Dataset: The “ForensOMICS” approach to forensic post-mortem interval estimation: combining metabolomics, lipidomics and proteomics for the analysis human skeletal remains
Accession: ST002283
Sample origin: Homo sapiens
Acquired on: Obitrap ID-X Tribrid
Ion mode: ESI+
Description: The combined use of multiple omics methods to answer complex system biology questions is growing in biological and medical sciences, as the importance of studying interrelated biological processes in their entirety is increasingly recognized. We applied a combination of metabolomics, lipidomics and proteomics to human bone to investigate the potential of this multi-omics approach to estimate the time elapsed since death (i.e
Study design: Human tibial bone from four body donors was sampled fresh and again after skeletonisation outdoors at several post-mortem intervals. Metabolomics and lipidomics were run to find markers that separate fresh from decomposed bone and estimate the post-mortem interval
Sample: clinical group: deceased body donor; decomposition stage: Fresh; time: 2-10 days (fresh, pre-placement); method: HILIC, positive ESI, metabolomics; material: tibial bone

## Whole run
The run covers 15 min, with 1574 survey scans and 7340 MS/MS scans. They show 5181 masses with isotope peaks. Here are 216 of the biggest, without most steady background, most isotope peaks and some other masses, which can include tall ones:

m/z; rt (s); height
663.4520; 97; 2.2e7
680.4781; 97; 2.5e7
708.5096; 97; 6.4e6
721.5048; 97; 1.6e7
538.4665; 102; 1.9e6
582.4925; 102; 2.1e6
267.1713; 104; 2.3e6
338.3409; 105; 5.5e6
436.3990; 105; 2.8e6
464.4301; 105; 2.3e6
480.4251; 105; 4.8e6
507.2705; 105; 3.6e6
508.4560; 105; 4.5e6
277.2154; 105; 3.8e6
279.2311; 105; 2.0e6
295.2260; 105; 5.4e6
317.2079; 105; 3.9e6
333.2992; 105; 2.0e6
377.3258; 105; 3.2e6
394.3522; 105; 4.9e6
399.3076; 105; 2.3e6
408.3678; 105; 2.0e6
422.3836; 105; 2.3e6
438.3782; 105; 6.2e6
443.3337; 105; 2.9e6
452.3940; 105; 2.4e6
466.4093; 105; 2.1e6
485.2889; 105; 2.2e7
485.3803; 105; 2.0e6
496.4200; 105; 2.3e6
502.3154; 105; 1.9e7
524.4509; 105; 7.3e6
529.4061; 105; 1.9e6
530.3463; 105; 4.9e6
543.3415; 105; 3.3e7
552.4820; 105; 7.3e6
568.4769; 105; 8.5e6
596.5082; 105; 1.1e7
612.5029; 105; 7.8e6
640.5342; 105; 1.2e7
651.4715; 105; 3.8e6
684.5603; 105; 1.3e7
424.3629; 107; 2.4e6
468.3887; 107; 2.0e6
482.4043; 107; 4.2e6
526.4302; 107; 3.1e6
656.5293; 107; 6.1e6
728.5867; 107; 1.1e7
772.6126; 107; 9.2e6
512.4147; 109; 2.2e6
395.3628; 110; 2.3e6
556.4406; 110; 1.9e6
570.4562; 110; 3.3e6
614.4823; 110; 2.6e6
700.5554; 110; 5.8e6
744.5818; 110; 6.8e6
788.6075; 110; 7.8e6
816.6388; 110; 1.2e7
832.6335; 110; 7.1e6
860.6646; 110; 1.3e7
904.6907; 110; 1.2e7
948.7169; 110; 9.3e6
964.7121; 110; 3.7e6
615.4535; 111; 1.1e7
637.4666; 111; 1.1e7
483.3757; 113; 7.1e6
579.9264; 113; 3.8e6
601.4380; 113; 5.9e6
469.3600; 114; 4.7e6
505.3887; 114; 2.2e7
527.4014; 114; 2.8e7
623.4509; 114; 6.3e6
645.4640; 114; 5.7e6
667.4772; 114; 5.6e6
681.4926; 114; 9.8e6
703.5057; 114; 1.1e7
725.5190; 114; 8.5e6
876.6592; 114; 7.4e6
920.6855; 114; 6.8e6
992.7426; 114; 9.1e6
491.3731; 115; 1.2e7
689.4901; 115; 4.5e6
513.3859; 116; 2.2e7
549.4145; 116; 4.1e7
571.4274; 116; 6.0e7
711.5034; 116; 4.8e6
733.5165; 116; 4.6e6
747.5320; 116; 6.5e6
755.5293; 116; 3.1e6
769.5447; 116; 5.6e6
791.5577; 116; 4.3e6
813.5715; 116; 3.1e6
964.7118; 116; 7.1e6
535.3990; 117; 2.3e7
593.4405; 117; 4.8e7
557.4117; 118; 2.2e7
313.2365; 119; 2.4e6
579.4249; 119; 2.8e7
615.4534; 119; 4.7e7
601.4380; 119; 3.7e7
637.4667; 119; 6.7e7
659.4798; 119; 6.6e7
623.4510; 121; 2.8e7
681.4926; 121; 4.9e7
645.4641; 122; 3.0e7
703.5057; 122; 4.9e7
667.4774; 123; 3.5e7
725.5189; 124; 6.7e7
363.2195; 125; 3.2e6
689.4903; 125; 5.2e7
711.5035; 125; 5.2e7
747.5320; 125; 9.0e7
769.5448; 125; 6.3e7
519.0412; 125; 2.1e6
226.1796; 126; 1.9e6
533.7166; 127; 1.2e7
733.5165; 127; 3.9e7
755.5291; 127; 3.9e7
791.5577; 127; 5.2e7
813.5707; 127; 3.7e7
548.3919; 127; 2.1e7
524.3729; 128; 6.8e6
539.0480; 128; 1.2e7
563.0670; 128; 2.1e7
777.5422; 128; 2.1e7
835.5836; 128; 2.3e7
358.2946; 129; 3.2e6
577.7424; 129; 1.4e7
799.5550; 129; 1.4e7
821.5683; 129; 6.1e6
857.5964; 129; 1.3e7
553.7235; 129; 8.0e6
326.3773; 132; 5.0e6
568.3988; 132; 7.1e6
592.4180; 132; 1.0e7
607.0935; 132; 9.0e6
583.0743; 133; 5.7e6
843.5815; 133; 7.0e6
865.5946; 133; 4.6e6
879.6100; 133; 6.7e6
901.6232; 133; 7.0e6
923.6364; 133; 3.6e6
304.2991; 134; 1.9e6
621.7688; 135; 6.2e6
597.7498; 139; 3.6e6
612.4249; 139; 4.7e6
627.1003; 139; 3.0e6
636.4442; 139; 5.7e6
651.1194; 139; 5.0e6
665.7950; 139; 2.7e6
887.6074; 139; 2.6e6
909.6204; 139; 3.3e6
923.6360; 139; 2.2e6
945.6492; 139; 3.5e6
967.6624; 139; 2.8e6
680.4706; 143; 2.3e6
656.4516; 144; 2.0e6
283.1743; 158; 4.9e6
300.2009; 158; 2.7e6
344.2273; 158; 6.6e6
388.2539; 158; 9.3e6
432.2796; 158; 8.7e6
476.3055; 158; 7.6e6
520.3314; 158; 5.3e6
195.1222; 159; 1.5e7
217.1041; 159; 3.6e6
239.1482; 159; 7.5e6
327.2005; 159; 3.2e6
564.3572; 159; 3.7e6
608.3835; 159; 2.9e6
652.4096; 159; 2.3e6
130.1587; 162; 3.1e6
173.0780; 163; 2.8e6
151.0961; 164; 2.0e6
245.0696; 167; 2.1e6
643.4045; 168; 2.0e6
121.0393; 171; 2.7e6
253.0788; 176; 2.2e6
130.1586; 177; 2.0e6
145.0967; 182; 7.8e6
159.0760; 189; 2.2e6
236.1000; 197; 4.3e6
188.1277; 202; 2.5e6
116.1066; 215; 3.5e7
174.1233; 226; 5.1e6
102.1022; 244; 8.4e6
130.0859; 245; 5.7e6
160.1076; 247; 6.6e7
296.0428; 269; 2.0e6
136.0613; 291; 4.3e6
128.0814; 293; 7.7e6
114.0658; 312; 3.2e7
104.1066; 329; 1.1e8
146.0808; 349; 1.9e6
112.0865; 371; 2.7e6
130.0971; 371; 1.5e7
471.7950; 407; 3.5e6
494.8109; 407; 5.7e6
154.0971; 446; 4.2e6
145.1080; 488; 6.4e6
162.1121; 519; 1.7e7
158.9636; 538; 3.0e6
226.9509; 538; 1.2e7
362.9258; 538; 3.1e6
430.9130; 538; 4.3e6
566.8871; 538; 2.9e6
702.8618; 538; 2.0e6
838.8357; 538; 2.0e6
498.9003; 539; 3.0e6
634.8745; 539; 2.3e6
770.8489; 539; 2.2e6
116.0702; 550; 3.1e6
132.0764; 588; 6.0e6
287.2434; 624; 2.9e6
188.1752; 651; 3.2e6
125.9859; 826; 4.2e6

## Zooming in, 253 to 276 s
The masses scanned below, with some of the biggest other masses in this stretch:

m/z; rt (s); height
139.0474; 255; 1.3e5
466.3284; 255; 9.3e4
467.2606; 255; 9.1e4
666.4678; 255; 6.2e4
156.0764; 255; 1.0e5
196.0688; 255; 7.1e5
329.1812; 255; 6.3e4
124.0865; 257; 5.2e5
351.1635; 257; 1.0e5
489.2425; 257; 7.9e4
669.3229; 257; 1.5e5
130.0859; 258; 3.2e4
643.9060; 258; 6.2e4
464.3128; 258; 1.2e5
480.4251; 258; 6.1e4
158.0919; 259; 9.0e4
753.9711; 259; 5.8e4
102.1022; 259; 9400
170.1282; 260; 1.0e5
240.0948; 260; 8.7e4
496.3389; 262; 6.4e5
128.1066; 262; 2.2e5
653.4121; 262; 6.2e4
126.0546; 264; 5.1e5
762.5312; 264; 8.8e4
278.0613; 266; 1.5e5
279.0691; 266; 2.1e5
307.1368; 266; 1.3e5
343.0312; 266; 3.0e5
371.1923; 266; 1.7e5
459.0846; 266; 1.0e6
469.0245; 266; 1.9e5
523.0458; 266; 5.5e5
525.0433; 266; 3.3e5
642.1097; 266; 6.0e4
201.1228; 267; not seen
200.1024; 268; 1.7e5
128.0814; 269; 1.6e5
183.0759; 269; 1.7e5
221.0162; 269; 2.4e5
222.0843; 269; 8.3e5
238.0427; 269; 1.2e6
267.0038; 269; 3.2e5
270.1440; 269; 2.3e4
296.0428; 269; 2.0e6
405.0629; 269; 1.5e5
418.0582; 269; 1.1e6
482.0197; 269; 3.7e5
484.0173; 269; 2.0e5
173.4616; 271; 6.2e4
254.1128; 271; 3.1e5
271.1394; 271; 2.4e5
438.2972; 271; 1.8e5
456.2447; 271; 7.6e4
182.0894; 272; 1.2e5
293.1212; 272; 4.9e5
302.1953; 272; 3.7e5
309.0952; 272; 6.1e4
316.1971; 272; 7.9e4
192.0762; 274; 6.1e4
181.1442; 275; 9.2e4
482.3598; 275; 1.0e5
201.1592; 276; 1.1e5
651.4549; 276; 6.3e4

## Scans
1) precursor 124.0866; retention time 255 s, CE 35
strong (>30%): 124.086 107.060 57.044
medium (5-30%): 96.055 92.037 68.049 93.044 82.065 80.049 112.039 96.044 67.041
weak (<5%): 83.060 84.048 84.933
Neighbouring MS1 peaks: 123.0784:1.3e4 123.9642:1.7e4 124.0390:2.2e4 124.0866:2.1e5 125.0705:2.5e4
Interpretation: The ion is C6H10N3+. Estimated probability 1.00.
Peak assignments: 57.044 = C2H5N2+ (loss of C4H5N) | 68.049 = C4H6N+ (loss of C2H4N2) | 80.049 = C5H6N+ (loss of CH4N2) | 82.065 = C5H8N+ (loss of CH2N2) | 83.060 = C4H7N2+ (loss of C2H3N) | 92.037 = C5H4N2+• | 93.044 = C5H5N2+ (loss of CH5N) | 96.055 = C4H6N3+ (loss of C2H4) | 107.060 = C6H7N2+ (loss of NH3) | 124.086 = C6H10N3+ precursor

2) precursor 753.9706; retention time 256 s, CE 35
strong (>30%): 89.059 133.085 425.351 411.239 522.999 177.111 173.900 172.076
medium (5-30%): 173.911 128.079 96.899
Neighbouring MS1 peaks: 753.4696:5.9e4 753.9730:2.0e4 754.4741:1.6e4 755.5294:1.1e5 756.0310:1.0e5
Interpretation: Formula: undetermined. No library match. The spectrum may be mixed.

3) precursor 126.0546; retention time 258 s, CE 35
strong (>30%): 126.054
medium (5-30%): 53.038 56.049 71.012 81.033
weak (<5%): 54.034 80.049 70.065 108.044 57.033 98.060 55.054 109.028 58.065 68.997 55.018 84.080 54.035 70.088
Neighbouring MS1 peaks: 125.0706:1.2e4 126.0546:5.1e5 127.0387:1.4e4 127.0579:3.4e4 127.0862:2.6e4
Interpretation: The ion is C6H8NO2+. Estimated probability 1.00.
Peak assignments: 53.038 = C4H5+ (loss of C2H3NO2) | 54.034 = C3H4N+ (loss of C3H4O2) | 55.018 = C3H3O+ (loss of C3H5NO) | 55.054 = C4H7+ (loss of C2HNO2) | 56.049 = C3H6N+ (loss of C3H2O2) | 57.033 = C3H5O+ (loss of C3H3NO) | 68.997 = C3HO2+ (loss of C3H7N) | 70.065 = C4H8N+ (loss of C2O2) | 71.012 = C3H3O2+ (loss of C3H5N) | 80.049 = C5H6N+ (loss of CH2O2) | 81.033 = C5H5O+ (loss of CH3NO) | 98.060 = C5H8NO+ (loss of CO) | 108.044 = C6H6NO+ (loss of H2O) | 109.028 = C6H5O2+ (loss of NH3) | 126.054 = C6H8NO2+ precursor

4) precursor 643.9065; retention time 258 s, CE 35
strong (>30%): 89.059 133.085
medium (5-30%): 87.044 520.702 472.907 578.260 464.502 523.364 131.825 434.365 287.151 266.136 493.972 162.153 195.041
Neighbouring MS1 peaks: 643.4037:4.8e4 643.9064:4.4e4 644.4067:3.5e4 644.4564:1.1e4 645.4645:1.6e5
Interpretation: Formula: undetermined. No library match. The spectrum may be mixed.

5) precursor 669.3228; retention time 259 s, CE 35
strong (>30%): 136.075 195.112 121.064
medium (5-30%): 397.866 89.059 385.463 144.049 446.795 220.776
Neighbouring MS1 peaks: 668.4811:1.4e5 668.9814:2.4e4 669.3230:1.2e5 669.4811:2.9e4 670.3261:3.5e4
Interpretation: Formula: undetermined. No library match.

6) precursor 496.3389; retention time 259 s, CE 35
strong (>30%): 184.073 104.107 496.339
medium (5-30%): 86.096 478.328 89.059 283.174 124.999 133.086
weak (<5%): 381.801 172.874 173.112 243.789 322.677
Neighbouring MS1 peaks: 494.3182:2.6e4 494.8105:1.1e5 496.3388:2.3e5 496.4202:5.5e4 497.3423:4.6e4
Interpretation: Level 3: LPC 16:0 | C24H50NO7P | [M+H]+.
Peak assignments: 86.096 = C5H12N+ | 104.107 = C5H14NO+ | 124.999 = C2H6O4P+ | 184.073 = C5H15NO4P+ | 478.328 = C24H49NO6P+ (loss of H2O) | 496.339 = C24H51NO7P+ precursor

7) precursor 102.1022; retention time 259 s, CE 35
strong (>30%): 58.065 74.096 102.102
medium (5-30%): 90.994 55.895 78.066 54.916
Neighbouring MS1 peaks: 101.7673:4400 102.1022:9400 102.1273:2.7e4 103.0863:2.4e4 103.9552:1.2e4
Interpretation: C4H12N3+; most likely C4H11N3 as [M+H]+. No structure assigned. The spectrum may be mixed.

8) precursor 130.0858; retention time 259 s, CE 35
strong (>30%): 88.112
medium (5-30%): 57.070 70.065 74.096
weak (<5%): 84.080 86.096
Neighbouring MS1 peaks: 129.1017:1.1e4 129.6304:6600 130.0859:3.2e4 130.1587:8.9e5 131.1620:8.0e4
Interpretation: C6H12NO2+; most likely C6H11NO2 as [M+H]+. No structure assigned. The spectrum may be mixed.

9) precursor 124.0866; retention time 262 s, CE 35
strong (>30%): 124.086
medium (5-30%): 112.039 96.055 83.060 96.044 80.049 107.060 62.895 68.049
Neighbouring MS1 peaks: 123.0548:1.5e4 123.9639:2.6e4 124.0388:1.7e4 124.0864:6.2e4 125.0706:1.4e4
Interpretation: The ion is C6H10N3+. Estimated probability 1.00.
Peak assignments: 68.049 = C4H6N+ (loss of C2H4N2) | 80.049 = C5H6N+ (loss of CH4N2) | 83.060 = C4H7N2+ (loss of C2H3N) | 96.055 = C4H6N3+ (loss of C2H4) | 107.060 = C6H7N2+ (loss of NH3) | 124.086 = C6H10N3+ precursor

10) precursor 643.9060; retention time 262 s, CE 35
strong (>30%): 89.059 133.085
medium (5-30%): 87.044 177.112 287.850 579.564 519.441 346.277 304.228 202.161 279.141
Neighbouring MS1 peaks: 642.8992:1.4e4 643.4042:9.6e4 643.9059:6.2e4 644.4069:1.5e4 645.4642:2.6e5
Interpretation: Formula: undetermined. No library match. The spectrum may be mixed.

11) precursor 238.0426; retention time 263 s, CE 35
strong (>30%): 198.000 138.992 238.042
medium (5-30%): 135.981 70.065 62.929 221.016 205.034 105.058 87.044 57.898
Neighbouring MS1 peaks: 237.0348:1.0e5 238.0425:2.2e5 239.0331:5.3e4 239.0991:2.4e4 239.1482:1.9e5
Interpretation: Losses from the precursor: NH3 to 221.016. Formula: undetermined. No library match.

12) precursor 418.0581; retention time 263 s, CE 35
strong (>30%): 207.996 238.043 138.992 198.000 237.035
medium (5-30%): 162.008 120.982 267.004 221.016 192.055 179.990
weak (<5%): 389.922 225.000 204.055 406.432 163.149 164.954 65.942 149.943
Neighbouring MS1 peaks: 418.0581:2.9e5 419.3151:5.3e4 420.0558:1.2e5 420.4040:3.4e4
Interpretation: Likely metal adduct ion. Estimated probability 0.74.

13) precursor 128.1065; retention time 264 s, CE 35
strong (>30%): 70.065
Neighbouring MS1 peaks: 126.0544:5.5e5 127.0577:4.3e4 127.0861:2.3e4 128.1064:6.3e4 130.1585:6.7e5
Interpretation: C7H14NO+; most likely C7H13NO as [M+H]+. No structure assigned. Estimated probability 0.71.
Peak assignments: 70.065 = C4H8N+ (loss of C3H6O)

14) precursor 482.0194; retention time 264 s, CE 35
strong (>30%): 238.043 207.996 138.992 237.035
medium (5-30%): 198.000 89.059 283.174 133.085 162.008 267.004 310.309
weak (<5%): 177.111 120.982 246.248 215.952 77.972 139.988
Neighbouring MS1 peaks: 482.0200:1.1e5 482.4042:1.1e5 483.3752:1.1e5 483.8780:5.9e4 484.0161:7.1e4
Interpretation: Formula: undetermined. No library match.

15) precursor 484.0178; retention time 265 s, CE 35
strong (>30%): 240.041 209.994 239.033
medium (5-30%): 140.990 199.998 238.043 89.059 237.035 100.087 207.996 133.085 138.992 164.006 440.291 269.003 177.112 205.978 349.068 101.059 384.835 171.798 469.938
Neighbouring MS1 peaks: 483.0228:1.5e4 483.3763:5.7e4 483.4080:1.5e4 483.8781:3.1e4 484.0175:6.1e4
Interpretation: Formula: undetermined. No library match. The spectrum may be mixed.

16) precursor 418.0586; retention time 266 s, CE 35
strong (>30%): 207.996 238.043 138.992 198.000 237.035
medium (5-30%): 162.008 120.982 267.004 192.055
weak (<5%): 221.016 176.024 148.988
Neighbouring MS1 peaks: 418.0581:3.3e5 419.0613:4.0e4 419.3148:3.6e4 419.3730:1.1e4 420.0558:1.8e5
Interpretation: Likely metal adduct ion. Estimated probability 0.74.

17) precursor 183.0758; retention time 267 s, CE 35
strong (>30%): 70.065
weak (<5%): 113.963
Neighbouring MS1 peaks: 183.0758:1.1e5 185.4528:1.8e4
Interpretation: C8H11N2O3+; most likely C8H10N2O3 as [M+H]+. No structure assigned. Estimated probability 0.90.
Peak assignments: 70.065 = C4H8N+

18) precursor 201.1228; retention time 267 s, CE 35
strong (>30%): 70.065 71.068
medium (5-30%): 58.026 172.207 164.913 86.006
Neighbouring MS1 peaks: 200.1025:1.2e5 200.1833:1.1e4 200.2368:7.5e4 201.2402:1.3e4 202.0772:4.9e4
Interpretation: C9H17N2O3+; most likely C9H16N2O3 as [M+H]+. No structure assigned.

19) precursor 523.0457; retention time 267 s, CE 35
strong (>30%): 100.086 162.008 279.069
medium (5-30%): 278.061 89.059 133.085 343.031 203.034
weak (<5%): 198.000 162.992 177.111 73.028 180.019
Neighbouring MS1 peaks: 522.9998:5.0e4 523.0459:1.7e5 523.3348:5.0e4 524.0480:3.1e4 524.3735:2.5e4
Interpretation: Candidate ion formulas, none certain: C12H21N4O15P2+ 0.31. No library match.

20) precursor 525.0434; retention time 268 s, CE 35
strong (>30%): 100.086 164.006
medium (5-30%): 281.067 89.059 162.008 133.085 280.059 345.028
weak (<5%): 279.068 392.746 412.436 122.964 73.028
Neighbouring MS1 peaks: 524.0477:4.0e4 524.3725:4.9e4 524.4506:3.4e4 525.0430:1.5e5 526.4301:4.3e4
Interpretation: Formula: undetermined. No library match.

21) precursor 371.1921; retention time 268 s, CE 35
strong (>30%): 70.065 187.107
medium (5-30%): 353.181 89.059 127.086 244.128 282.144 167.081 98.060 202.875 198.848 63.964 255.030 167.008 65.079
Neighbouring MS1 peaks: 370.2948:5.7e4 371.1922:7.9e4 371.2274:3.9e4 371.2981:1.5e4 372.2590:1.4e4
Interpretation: Losses from the precursor: H2O to 353.181. Candidate ion formulas, none certain: C16H27N4O6+ 0.65. Top candidate: [M+H]+ of C16H26N4O6. Under C16H27N4O6+: fragments: 353.181 C16H25N4O5+, 282.144 C13H20N3O4+, 244.128 C10H18N3O4+, 187.107 C8H15N2O3+, 167.081 C8H11N2O2+, 127.086 C6H11N2O+, 98.060 C5H8NO+, 89.059 C4H9O2+, 70.065 C4H8N+. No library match.

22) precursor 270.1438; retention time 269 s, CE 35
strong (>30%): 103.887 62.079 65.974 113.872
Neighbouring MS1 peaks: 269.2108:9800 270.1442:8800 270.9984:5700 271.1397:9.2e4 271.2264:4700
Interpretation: Tentative composition C12H20N3O4+. A better scan would help confirm this. Much of the strong signal is not assigned to this ion.

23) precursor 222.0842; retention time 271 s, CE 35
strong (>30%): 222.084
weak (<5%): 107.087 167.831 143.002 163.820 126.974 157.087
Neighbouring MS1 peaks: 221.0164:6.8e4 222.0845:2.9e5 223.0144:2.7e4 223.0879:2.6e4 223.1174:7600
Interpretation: The ion is C8H13N3NaO3+. This ion alone may not settle the call.

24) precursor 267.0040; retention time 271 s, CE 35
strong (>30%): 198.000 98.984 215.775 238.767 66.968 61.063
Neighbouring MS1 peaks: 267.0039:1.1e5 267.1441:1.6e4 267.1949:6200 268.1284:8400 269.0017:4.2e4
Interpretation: Likely inorganic or metal-containing ion. Estimated probability 0.65.

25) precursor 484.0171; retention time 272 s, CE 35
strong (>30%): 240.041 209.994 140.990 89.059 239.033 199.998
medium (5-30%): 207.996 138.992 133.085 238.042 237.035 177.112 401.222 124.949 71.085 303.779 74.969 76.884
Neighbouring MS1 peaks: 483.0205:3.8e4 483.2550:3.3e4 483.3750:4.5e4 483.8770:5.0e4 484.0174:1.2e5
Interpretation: Formula: undetermined. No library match. The spectrum may be mixed.

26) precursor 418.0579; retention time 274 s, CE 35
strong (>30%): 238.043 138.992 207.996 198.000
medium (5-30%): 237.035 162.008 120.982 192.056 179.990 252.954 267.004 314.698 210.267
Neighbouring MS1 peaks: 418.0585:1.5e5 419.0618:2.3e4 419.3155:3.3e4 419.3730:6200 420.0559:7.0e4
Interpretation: Likely metal adduct ion. Estimated probability 0.74.

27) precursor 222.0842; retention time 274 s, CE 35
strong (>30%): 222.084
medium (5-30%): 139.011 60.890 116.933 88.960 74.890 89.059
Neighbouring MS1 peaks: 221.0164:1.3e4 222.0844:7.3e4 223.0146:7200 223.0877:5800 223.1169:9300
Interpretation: The ion is C8H13N3NaO3+. This ion alone may not settle the call.

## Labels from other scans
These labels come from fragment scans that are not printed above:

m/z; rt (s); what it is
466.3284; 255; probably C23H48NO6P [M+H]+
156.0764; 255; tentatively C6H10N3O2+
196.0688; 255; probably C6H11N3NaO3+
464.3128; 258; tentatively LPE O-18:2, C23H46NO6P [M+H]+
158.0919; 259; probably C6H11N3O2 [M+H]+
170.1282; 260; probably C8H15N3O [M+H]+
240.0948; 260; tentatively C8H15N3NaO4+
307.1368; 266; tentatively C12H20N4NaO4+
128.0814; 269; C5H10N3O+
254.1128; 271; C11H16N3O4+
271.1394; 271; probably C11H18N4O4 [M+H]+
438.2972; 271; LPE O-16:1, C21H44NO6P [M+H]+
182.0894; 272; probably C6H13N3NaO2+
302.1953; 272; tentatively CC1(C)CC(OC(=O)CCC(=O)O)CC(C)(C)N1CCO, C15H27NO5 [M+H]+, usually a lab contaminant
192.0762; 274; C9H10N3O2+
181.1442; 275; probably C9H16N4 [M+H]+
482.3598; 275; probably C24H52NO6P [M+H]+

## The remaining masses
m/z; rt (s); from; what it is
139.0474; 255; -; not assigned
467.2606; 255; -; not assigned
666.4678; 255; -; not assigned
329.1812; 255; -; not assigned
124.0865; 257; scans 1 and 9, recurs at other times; C6H10N3+ (perhaps background, or a peak's tail)
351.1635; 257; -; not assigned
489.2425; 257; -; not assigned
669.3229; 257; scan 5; not assigned
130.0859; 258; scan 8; probably C6H11NO2 [M+H]+ (the spectrum may be mixed)
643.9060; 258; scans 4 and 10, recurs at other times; not assigned (perhaps background, or a peak's tail)
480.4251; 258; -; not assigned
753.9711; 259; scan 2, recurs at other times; not assigned (perhaps background, or a peak's tail)
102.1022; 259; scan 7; probably C4H11N3 [M+H]+ (the spectrum may be mixed)
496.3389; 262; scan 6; LPC 16:0, C24H50NO7P [M+H]+
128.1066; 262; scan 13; probably C7H13NO [M+H]+
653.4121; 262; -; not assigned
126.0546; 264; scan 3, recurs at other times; C6H8NO2+ (perhaps background, or a peak's tail)
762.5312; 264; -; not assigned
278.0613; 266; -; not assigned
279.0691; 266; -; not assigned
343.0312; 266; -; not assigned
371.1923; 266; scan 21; not assigned
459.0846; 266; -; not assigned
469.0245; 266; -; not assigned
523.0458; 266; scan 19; not assigned
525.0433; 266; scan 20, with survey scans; probably an isotope peak of 523.0458
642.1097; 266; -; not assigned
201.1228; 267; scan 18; probably C9H16N2O3 [M+H]+ (not in the survey scan, so doubtful)
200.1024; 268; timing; probably [M+NH4]+ of the molecule that gives 183.0759 (C8H10N2O3)
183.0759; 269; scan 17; probably C8H10N2O3 [M+H]+
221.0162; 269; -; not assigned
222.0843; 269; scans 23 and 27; probably C8H13N3NaO3+
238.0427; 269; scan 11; not assigned
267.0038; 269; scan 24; probably an inorganic or metal-containing ion
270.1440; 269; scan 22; tentatively C12H20N3O4+ (the spectrum may be mixed)
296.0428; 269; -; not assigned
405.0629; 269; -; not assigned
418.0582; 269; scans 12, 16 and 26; probably a metal adduct ion
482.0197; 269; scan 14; not assigned
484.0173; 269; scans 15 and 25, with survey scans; probably an isotope peak of 482.0197
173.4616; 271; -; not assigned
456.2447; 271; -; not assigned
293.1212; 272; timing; probably [M+Na]+ of the molecule that gives 271.1394 (C11H18N4O4)
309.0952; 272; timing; probably [M+K]+ of the molecule that gives 271.1394 (C11H18N4O4)
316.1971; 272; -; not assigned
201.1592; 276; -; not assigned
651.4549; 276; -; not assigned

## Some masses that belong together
- At 269 s, 2 masses probably come from one molecule, C8H10N2O3: 183.0759 [M+H]+ and 200.1024 [M+NH4]+.
- At 271 s, 3 masses probably come from one molecule, C11H18N4O4: 271.1394 [M+H]+, 293.1212 [M+Na]+ and 309.0952 [M+K]+.